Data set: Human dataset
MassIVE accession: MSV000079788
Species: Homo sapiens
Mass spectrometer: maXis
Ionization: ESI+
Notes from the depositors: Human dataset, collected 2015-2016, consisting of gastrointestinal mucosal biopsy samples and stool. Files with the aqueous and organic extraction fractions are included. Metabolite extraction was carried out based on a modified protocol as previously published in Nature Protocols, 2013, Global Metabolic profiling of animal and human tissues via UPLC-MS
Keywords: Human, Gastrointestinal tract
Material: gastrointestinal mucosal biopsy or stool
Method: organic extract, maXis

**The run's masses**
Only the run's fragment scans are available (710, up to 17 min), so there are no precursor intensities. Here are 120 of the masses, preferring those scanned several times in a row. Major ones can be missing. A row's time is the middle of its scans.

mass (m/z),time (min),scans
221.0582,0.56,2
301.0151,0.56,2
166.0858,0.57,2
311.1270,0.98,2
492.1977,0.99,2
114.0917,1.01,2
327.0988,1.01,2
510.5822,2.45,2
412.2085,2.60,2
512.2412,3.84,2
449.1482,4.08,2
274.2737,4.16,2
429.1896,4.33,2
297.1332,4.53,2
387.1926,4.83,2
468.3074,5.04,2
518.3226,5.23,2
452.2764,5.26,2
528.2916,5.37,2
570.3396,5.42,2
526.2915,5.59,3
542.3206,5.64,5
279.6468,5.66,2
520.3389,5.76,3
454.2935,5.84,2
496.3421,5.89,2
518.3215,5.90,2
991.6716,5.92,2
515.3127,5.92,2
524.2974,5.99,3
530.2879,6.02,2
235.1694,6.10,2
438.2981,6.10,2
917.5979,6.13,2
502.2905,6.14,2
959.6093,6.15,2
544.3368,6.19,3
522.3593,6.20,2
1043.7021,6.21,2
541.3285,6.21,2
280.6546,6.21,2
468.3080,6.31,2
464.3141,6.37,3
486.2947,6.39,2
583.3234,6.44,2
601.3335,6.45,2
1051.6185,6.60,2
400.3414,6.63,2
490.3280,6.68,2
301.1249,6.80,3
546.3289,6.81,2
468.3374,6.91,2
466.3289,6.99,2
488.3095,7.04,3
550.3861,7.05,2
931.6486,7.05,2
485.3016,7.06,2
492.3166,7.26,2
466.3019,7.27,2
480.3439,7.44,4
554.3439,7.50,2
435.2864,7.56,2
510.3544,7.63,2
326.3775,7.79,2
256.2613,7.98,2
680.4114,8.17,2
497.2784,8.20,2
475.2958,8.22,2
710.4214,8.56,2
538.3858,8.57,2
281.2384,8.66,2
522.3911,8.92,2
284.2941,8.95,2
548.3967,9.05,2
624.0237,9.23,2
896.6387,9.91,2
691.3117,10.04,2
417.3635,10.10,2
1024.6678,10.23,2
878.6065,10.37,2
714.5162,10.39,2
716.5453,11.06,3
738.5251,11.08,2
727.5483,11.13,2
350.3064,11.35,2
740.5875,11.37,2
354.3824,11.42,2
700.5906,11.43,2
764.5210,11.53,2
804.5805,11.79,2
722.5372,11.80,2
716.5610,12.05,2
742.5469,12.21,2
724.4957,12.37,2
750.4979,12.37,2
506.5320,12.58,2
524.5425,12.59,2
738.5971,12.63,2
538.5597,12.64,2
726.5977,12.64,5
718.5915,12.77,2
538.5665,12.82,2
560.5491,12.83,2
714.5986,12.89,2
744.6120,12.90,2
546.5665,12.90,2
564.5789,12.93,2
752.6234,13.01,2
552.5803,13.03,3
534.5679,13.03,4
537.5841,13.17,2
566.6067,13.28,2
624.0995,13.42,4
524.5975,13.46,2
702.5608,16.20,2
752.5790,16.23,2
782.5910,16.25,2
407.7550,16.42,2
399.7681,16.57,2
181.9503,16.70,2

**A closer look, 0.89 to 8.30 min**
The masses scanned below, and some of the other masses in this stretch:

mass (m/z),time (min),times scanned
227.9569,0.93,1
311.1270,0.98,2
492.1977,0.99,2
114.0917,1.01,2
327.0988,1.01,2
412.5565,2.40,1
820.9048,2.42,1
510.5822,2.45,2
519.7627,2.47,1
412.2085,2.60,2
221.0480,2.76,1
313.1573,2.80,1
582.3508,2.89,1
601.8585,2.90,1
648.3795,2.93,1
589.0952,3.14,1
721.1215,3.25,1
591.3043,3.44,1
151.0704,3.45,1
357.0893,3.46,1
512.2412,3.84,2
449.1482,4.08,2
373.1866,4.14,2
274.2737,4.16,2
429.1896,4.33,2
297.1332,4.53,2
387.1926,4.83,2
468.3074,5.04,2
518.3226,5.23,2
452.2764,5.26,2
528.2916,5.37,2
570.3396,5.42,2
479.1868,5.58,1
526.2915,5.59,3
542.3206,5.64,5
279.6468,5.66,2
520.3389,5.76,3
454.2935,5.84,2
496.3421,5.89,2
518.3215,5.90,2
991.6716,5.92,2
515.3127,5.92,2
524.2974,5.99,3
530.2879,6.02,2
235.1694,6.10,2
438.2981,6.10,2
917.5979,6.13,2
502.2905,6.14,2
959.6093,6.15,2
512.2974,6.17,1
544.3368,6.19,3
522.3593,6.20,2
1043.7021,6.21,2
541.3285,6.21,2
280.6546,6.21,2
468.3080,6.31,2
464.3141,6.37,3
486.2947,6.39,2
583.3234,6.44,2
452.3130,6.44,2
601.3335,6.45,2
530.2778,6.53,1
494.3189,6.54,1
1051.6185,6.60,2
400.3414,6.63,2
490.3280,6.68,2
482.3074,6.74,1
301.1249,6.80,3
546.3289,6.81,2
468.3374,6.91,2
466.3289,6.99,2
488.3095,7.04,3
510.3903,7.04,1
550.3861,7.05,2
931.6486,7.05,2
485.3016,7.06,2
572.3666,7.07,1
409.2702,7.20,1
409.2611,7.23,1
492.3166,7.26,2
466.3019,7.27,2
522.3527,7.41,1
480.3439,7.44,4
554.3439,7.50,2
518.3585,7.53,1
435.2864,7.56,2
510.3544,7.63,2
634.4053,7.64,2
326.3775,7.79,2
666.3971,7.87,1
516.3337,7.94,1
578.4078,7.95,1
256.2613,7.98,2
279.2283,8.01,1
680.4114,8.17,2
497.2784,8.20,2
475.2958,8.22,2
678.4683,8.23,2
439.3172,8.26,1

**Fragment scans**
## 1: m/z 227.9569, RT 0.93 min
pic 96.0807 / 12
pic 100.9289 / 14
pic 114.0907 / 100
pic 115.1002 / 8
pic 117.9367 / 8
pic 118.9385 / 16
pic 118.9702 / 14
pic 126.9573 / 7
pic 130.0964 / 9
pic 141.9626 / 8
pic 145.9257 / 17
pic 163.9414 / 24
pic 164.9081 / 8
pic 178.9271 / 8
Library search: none. No formula scored well. Precursor loses CH2O2 + H2O to 163.9414.

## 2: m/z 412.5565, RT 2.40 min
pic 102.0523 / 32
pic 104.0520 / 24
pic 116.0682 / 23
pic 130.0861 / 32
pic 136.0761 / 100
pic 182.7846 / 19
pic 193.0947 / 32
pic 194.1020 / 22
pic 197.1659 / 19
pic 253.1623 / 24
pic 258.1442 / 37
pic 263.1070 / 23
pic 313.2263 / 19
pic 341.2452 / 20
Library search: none. No formula scored well. Low-mass fragments fit 136.0761 C8H10NO+. Often a marker: 136.0761 (tyrosine immonium); isomers are possible.

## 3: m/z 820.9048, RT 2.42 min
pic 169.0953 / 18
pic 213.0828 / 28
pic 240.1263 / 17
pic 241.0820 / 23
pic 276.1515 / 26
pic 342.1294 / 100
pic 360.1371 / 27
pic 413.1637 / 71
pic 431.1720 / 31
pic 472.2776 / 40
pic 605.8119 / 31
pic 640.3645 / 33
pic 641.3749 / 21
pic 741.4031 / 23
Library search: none. No formula scored well.

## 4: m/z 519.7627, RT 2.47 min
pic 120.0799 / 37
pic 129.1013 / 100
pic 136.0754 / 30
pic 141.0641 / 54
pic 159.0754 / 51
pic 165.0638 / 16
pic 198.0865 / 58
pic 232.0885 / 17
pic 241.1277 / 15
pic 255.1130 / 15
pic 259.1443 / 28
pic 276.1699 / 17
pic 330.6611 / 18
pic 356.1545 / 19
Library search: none. No formula scored well.

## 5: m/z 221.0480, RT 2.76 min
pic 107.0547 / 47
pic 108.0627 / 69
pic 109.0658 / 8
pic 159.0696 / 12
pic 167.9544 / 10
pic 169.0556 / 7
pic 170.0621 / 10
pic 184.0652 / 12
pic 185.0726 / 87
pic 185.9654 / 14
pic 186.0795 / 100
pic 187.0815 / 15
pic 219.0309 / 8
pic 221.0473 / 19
Likely formula C11H9ClN2O ([M+H]+, ion C11H10ClN2O+).

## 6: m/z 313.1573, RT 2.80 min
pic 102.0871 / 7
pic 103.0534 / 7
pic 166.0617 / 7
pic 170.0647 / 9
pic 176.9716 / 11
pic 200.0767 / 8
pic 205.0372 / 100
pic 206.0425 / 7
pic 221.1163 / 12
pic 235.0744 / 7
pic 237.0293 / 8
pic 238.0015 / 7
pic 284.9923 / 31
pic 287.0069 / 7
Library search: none. No formula scored well. Low-mass fragments fit 103.0534 C8H7+.

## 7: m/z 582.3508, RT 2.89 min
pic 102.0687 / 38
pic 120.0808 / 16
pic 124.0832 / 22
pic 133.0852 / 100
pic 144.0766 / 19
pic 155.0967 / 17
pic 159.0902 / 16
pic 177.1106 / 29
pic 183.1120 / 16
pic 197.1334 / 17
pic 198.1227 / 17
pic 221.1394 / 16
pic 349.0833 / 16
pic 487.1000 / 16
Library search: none. No formula scored well. Low-mass fragments fit 120.0808 C8H10N+. Often a marker: 120.0808 (phenylalanine immonium); isomers are possible.

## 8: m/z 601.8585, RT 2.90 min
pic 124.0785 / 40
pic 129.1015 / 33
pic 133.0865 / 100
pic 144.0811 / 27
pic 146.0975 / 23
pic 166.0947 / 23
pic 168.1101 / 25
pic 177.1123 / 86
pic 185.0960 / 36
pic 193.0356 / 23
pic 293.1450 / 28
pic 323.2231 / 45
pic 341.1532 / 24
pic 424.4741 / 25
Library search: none. No formula scored well. Low-mass fragments fit 144.0811 C10H10N+, 133.0865 C6H13O3+. Often a marker: 133.0865 (polyethylene glycol unit); isomers are possible.

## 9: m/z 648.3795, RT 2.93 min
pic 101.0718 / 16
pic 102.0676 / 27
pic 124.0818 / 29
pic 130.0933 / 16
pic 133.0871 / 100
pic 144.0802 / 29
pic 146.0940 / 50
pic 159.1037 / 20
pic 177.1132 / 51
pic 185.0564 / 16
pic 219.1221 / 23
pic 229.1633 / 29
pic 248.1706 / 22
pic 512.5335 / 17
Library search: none. No formula scored well. Low-mass fragments fit 144.0802 C10H10N+, 101.0718 C4H9N2O+.

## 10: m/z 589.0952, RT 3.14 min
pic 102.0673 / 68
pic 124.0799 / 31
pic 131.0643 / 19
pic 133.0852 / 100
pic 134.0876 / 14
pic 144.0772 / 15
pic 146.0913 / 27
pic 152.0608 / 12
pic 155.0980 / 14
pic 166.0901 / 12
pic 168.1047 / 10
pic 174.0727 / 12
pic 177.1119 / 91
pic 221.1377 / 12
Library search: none. No formula scored well. Low-mass fragments fit 146.0913 C5H12N3O2+.

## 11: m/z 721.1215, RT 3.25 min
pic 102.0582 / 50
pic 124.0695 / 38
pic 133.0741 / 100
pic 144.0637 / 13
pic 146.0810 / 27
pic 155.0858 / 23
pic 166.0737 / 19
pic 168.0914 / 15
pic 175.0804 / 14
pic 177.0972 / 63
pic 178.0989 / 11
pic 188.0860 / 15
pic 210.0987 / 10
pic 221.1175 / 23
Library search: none. No formula scored well. Low-mass fragments fit 155.0858 C12H11+, 146.0810 C6H12NO3+.

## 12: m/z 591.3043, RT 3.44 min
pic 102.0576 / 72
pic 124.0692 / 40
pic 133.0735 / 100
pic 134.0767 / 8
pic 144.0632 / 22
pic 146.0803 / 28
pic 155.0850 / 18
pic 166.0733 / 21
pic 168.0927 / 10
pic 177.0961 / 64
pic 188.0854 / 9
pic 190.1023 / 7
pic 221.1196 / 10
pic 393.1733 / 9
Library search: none. No formula scored well. Low-mass fragments fit 155.0850 C12H11+, 146.0803 C6H12NO3+.

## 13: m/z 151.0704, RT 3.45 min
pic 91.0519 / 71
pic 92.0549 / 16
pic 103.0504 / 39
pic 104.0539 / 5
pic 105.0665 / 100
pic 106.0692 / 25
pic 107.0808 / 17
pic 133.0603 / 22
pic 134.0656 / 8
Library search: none. No formula scored well. Precursor loses H2O to 133.0603, CO2 to 107.0808. Low-mass fragments fit 107.0808 C3H11N2O2+.

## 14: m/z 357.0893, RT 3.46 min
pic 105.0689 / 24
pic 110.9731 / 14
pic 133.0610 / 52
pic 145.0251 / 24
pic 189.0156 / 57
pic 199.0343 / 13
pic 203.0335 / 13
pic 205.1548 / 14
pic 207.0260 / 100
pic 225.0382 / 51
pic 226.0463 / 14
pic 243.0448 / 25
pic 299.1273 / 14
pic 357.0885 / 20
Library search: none. Candidate ion formulas, none certain: C12H18N2NaO9+, score 0.20.

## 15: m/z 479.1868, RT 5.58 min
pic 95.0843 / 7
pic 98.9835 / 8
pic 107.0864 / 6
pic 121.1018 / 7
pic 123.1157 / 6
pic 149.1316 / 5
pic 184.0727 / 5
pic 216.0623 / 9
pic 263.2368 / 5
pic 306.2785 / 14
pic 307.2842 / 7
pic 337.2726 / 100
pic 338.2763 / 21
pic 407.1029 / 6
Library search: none. No formula scored well. Low-mass fragments fit 149.1316 C11H17+, 121.1018 C9H13+, 107.0864 C8H11+.

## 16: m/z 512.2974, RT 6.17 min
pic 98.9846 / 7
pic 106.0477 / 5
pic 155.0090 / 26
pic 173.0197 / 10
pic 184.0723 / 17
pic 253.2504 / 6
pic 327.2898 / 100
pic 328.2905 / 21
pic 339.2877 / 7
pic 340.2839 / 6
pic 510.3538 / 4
Tentatively the lipid LPS 17:0 (C23H46NO9P, [M+H]+).
Assigned peaks: 340.2839 C20H38NO3+ | 339.2877 C21H39O3+ | 327.2898 C20H39O3+ | 184.0723 C5H15NO4P+ | 173.0197 C3H10O6P+ | 98.9846 H4O4P+

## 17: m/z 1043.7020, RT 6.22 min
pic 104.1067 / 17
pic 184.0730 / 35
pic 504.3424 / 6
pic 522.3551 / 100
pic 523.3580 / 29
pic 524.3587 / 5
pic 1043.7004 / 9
Composition C52H105N2O14P2+; not identified further. Some main peaks are unassigned, so the spectrum may be mixed.

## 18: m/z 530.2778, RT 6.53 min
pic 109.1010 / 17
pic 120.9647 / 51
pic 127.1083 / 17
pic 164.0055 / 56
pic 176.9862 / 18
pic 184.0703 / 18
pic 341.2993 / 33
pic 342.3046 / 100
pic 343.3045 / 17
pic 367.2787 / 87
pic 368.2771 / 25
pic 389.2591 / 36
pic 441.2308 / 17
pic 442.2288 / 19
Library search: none. No formula scored well. Precursor loses C2H8NO4P to 389.2591. Low-mass fragments fit 109.1010 C8H13+.

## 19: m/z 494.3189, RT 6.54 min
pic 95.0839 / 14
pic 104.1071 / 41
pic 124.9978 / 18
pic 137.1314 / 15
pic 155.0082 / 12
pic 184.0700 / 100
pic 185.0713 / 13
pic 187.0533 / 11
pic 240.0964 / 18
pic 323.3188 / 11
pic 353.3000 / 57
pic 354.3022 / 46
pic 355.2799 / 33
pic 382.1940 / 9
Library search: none. No formula scored well. Precursor loses C2H8NO4P to 353.3000. Low-mass fragments fit 104.1071 C5H14NO+. Often a marker: 104.1071 (choline); isomers are possible.

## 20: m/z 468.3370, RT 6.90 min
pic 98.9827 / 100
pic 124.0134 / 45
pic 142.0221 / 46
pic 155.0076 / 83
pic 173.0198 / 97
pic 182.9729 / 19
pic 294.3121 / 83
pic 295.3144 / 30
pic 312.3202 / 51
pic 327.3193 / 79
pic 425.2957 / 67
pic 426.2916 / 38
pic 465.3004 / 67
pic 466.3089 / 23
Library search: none. No formula scored well. Precursor loses C3H6 to 426.2916, C2H8NO4P to 327.3193.

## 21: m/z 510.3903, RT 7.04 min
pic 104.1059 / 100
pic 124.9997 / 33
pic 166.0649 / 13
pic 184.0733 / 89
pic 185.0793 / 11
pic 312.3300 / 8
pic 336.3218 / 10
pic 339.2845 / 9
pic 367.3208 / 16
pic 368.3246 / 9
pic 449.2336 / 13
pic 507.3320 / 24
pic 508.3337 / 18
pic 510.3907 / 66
Tentatively the lipid LPC O-18:0 (C26H56NO6P, [M+H]+).
Assigned peaks: 510.3907 C26H57NO6P+ (precursor) | 367.3208 C23H43O3+ | 184.0733 C5H15NO4P+ | 124.9997 C2H6O4P+ | 104.1059 C5H14NO+

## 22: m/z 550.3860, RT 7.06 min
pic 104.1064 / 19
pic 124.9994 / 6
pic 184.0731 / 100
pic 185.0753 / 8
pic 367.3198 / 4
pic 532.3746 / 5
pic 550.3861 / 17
Level 3: LPC 20:1 | C28H56NO7P | [M+H]+.
Assigned peaks: 550.3861 C28H57NO7P+ (precursor) | 532.3746 C28H55NO6P+ | 367.3198 C23H43O3+ | 184.0731 C5H15NO4P+ | 124.9994 C2H6O4P+ | 104.1064 C5H14NO+

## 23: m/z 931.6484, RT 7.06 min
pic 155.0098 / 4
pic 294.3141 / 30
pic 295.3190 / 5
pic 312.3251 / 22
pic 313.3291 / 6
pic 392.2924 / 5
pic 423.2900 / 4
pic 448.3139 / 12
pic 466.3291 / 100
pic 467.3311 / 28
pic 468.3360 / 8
Tentative composition C46H97N2O12P2+.
Assigned peaks: 312.3251 C20H42NO+ | 294.3141 C20H40N+ | 155.0098 C3H8O5P+

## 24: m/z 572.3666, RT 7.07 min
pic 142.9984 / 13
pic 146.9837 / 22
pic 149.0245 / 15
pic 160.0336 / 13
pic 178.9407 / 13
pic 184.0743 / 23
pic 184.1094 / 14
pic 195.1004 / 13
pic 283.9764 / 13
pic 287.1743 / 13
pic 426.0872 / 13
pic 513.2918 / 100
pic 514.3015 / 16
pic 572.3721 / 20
Comes out with scan 22, and together they fit one molecule, C28H56NO7P, as [M+H]+ there and [M+Na]+ here. That would make the ion C28H56NNaO7P+.

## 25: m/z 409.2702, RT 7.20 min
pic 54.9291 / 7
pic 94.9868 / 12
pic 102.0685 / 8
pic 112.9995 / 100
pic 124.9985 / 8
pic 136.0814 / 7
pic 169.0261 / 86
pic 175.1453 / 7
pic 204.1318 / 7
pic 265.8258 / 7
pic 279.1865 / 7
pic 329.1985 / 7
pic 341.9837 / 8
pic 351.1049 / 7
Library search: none. No formula scored well.

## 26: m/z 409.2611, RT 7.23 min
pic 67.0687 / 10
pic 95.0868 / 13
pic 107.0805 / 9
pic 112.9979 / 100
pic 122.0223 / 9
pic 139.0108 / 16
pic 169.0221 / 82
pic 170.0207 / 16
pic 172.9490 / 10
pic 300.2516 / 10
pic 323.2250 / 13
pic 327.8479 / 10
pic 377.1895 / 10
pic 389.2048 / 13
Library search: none. No formula scored well. Low-mass fragments fit 107.0805 C3H11N2O2+.

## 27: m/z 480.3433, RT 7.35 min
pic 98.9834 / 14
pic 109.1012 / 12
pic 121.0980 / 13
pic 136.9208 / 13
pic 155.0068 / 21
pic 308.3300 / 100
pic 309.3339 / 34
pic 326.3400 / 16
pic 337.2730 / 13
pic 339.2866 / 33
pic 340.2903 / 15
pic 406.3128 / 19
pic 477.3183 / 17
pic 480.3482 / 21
Tentative composition C24H51NO6P+.

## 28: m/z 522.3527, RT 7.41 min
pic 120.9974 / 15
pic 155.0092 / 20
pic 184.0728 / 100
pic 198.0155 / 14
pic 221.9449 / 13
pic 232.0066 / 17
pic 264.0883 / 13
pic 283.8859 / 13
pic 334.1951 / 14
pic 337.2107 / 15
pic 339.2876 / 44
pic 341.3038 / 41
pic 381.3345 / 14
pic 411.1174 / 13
Tentative composition C26H53NO7P+. A better scan would help confirm this.

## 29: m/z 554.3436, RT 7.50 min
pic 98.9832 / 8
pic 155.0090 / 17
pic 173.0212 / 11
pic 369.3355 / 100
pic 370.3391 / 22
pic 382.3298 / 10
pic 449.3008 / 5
Probably LPS 20:0, C26H52NO9P, as [M+H]+.
Assigned peaks: 449.3008 C23H46O6P+ | 382.3298 C23H44NO3+ | 369.3355 C23H45O3+ | 173.0212 C3H10O6P+ | 98.9832 H4O4P+

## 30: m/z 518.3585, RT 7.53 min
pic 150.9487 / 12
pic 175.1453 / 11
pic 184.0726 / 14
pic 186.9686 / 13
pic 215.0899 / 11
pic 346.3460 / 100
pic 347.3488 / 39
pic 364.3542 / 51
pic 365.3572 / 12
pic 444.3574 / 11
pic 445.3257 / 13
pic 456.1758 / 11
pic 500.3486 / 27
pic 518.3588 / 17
Composition C27H53NO6P+; not identified further. A better scan would help confirm this.

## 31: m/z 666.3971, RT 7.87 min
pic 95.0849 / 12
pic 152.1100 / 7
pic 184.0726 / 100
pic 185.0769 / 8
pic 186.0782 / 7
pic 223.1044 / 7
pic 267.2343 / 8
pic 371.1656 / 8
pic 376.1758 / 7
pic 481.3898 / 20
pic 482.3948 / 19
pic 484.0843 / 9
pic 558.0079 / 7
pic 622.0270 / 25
Probably PC 24:2;O3, C32H60NO11P, as [M+H]+.
Assigned peaks: 482.3948 C25H57NO5P+ | 481.3898 C29H53O5+ | 184.0726 C5H15NO4P+ | 95.0849 C7H11+

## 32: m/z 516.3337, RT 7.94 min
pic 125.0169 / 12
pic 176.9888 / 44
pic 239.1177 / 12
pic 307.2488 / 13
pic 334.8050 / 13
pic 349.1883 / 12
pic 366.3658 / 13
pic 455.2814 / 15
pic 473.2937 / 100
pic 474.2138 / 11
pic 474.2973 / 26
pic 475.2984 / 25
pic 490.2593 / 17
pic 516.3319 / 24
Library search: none. Candidate ion formulas, none certain: C27H50NO6S+, score 0.24.

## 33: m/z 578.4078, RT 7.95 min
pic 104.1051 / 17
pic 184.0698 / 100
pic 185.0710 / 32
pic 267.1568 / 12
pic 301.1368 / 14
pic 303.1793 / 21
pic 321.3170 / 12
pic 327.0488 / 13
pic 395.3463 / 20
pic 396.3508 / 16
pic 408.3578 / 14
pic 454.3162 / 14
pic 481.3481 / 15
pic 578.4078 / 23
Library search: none. No formula scored well.

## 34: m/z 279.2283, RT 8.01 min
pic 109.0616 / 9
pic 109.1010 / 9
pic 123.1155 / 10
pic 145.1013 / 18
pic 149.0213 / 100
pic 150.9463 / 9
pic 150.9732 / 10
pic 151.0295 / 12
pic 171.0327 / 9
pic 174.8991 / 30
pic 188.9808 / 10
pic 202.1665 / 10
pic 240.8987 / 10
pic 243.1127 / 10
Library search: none. No formula scored well.

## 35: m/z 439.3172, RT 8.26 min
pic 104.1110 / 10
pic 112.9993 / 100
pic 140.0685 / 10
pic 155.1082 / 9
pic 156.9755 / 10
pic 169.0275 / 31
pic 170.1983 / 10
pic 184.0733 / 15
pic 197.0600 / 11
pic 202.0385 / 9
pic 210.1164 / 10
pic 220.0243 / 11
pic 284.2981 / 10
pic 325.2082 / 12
Tentative composition C22H48O6P+.
Candidates for C22H47O6P [M+H]+, with the chance of each: 0.23 mLPA(O-18:0), CCCCCCCCCCCCCCCCCCOCC(O)COP(=O)(O)OC | 0.11 CCCCCCCCCCCCCCCCOCC(COCC)OP(=O)(O)OC | 0.66 none of these
Assigned peaks: 112.9993 CH6O4P+

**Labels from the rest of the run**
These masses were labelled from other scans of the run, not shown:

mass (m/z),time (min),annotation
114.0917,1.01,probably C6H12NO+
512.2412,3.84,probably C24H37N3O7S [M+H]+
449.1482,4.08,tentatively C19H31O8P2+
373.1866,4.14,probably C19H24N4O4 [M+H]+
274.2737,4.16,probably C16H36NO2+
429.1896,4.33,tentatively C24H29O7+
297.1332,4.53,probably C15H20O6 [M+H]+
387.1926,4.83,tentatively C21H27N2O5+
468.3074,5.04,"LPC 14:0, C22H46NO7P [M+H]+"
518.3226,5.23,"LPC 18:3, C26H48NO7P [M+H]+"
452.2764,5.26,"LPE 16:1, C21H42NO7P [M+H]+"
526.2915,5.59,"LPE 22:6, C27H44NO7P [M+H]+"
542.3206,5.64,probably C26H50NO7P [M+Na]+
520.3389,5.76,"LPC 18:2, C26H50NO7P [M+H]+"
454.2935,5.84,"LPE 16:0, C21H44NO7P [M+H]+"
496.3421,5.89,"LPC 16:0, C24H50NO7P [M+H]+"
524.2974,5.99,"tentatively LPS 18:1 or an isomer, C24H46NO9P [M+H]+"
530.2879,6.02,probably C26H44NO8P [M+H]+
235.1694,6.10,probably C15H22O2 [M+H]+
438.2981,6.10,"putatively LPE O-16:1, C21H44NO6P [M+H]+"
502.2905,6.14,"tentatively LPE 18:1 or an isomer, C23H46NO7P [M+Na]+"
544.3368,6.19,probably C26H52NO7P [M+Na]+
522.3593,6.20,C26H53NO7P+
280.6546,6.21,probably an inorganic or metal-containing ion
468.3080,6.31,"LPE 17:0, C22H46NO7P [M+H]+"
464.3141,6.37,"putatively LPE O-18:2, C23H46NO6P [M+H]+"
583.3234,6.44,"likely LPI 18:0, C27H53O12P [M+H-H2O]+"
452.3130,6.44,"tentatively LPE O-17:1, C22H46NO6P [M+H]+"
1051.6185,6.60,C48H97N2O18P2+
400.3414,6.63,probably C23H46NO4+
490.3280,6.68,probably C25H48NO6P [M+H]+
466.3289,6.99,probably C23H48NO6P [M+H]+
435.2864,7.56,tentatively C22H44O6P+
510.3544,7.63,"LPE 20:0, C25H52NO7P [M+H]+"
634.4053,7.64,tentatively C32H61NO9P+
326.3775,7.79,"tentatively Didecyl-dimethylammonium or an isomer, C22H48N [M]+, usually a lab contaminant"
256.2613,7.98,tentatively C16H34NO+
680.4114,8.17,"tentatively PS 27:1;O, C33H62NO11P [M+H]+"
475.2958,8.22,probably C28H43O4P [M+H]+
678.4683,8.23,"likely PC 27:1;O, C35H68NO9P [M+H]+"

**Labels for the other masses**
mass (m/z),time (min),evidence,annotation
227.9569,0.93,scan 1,unlabelled
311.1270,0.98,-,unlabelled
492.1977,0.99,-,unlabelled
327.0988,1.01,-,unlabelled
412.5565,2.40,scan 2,unlabelled
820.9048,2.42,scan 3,unlabelled
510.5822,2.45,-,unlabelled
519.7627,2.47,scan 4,unlabelled
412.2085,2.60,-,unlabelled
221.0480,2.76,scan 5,probably C11H9ClN2O [M+H]+
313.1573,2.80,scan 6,unlabelled
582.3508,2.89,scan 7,unlabelled
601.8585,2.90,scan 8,unlabelled
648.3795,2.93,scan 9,unlabelled
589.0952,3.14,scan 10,unlabelled
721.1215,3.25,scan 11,unlabelled
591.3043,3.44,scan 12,unlabelled
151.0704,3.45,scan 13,unlabelled
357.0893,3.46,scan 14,unlabelled
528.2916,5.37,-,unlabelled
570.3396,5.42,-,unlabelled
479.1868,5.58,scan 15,unlabelled
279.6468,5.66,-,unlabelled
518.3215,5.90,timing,probably [M+Na]+ of the molecule that gives 496.3421 (LPC 16:0)
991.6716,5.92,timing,probably [2M+H]+ of the molecule that gives 496.3421 (LPC 16:0)
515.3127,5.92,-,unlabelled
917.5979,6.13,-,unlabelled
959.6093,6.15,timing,probably [2M+H]+ of the molecule that gives 502.2905 (tentatively LPE 18:1 or an isomer)
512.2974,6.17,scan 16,"tentatively LPS 17:0, C23H46NO9P [M+H]+"
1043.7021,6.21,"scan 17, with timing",probably [2M+H]+ of the molecule that gives 544.3368 (C26H52NO7P)
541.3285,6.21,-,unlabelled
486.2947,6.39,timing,probably [M+Na]+ of the molecule that gives 464.3141 (putatively LPE O-18:2)
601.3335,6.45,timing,probably [M+H]+ of the molecule that gives 583.3234 (likely LPI 18:0)
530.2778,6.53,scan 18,unlabelled
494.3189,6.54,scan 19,unlabelled
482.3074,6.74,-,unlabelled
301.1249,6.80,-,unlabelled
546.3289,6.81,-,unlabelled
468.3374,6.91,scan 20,unlabelled
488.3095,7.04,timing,probably [M+Na]+ of the molecule that gives 466.3289 (C23H48NO6P)
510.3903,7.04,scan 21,"tentatively LPC O-18:0, C26H56NO6P [M+H]+"
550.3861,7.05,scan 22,"LPC 20:1, C28H56NO7P [M+H]+"
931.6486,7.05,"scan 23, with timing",probably [2M+H]+ of the molecule that gives 466.3289 (C23H48NO6P)
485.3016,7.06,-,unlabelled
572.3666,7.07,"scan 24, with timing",probably [M+Na]+ of the molecule that gives 550.3861 (LPC 20:1)
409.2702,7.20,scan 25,unlabelled
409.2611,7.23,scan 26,unlabelled
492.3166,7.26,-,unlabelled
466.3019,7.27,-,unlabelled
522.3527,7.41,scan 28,tentatively C26H53NO7P+
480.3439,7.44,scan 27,tentatively C24H51NO6P+
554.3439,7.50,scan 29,"likely LPS 20:0, C26H52NO9P [M+H]+"
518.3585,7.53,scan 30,probably C27H53NO6P+
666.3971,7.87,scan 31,"likely PC 24:2;O3, C32H60NO11P [M+H]+"
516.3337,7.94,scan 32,unlabelled
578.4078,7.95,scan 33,unlabelled
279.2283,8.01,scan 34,unlabelled
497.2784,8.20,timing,probably [M+Na]+ of the molecule that gives 475.2958 (C28H43O4P)
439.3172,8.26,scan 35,tentatively C22H48O6P+

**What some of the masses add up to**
- At 5.89 min, 3 masses probably come from one molecule, LPC 16:0 (C24H50NO7P): 496.3421 [M+H]+, 518.3215 [M+Na]+ and 991.6716 [2M+H]+.
- At 6.14 min, 2 masses probably come from one molecule, tentatively LPE 18:1 or an isomer (C23H46NO7P): 502.2905 [M+Na]+ and 959.6093 [2M+H]+.
- At 6.19 min, 2 masses probably come from one molecule, C26H52NO7P: 544.3368 [M+Na]+ and 1043.7021 [2M+H]+.
- At 6.37 min, 2 masses probably come from one molecule, putatively LPE O-18:2 (C23H46NO6P): 464.3141 [M+H]+ and 486.2947 [M+Na]+.
- At 6.44 min, 2 masses probably come from one molecule, likely LPI 18:0 (C27H53O12P): 583.3234 [M+H-H2O]+ and 601.3335 [M+H]+.
- At 6.99 min, 3 masses probably come from one molecule, C23H48NO6P: 466.3289 [M+H]+, 488.3095 [M+Na]+ and 931.6486 [2M+H]+.
- At 7.05 min, 2 masses probably come from one molecule, LPC 20:1 (C28H56NO7P): 550.3861 [M+H]+ and 572.3666 [M+Na]+.
- At 8.22 min, 2 masses probably come from one molecule, C28H43O4P: 475.2958 [M+H]+ and 497.2784 [M+Na]+.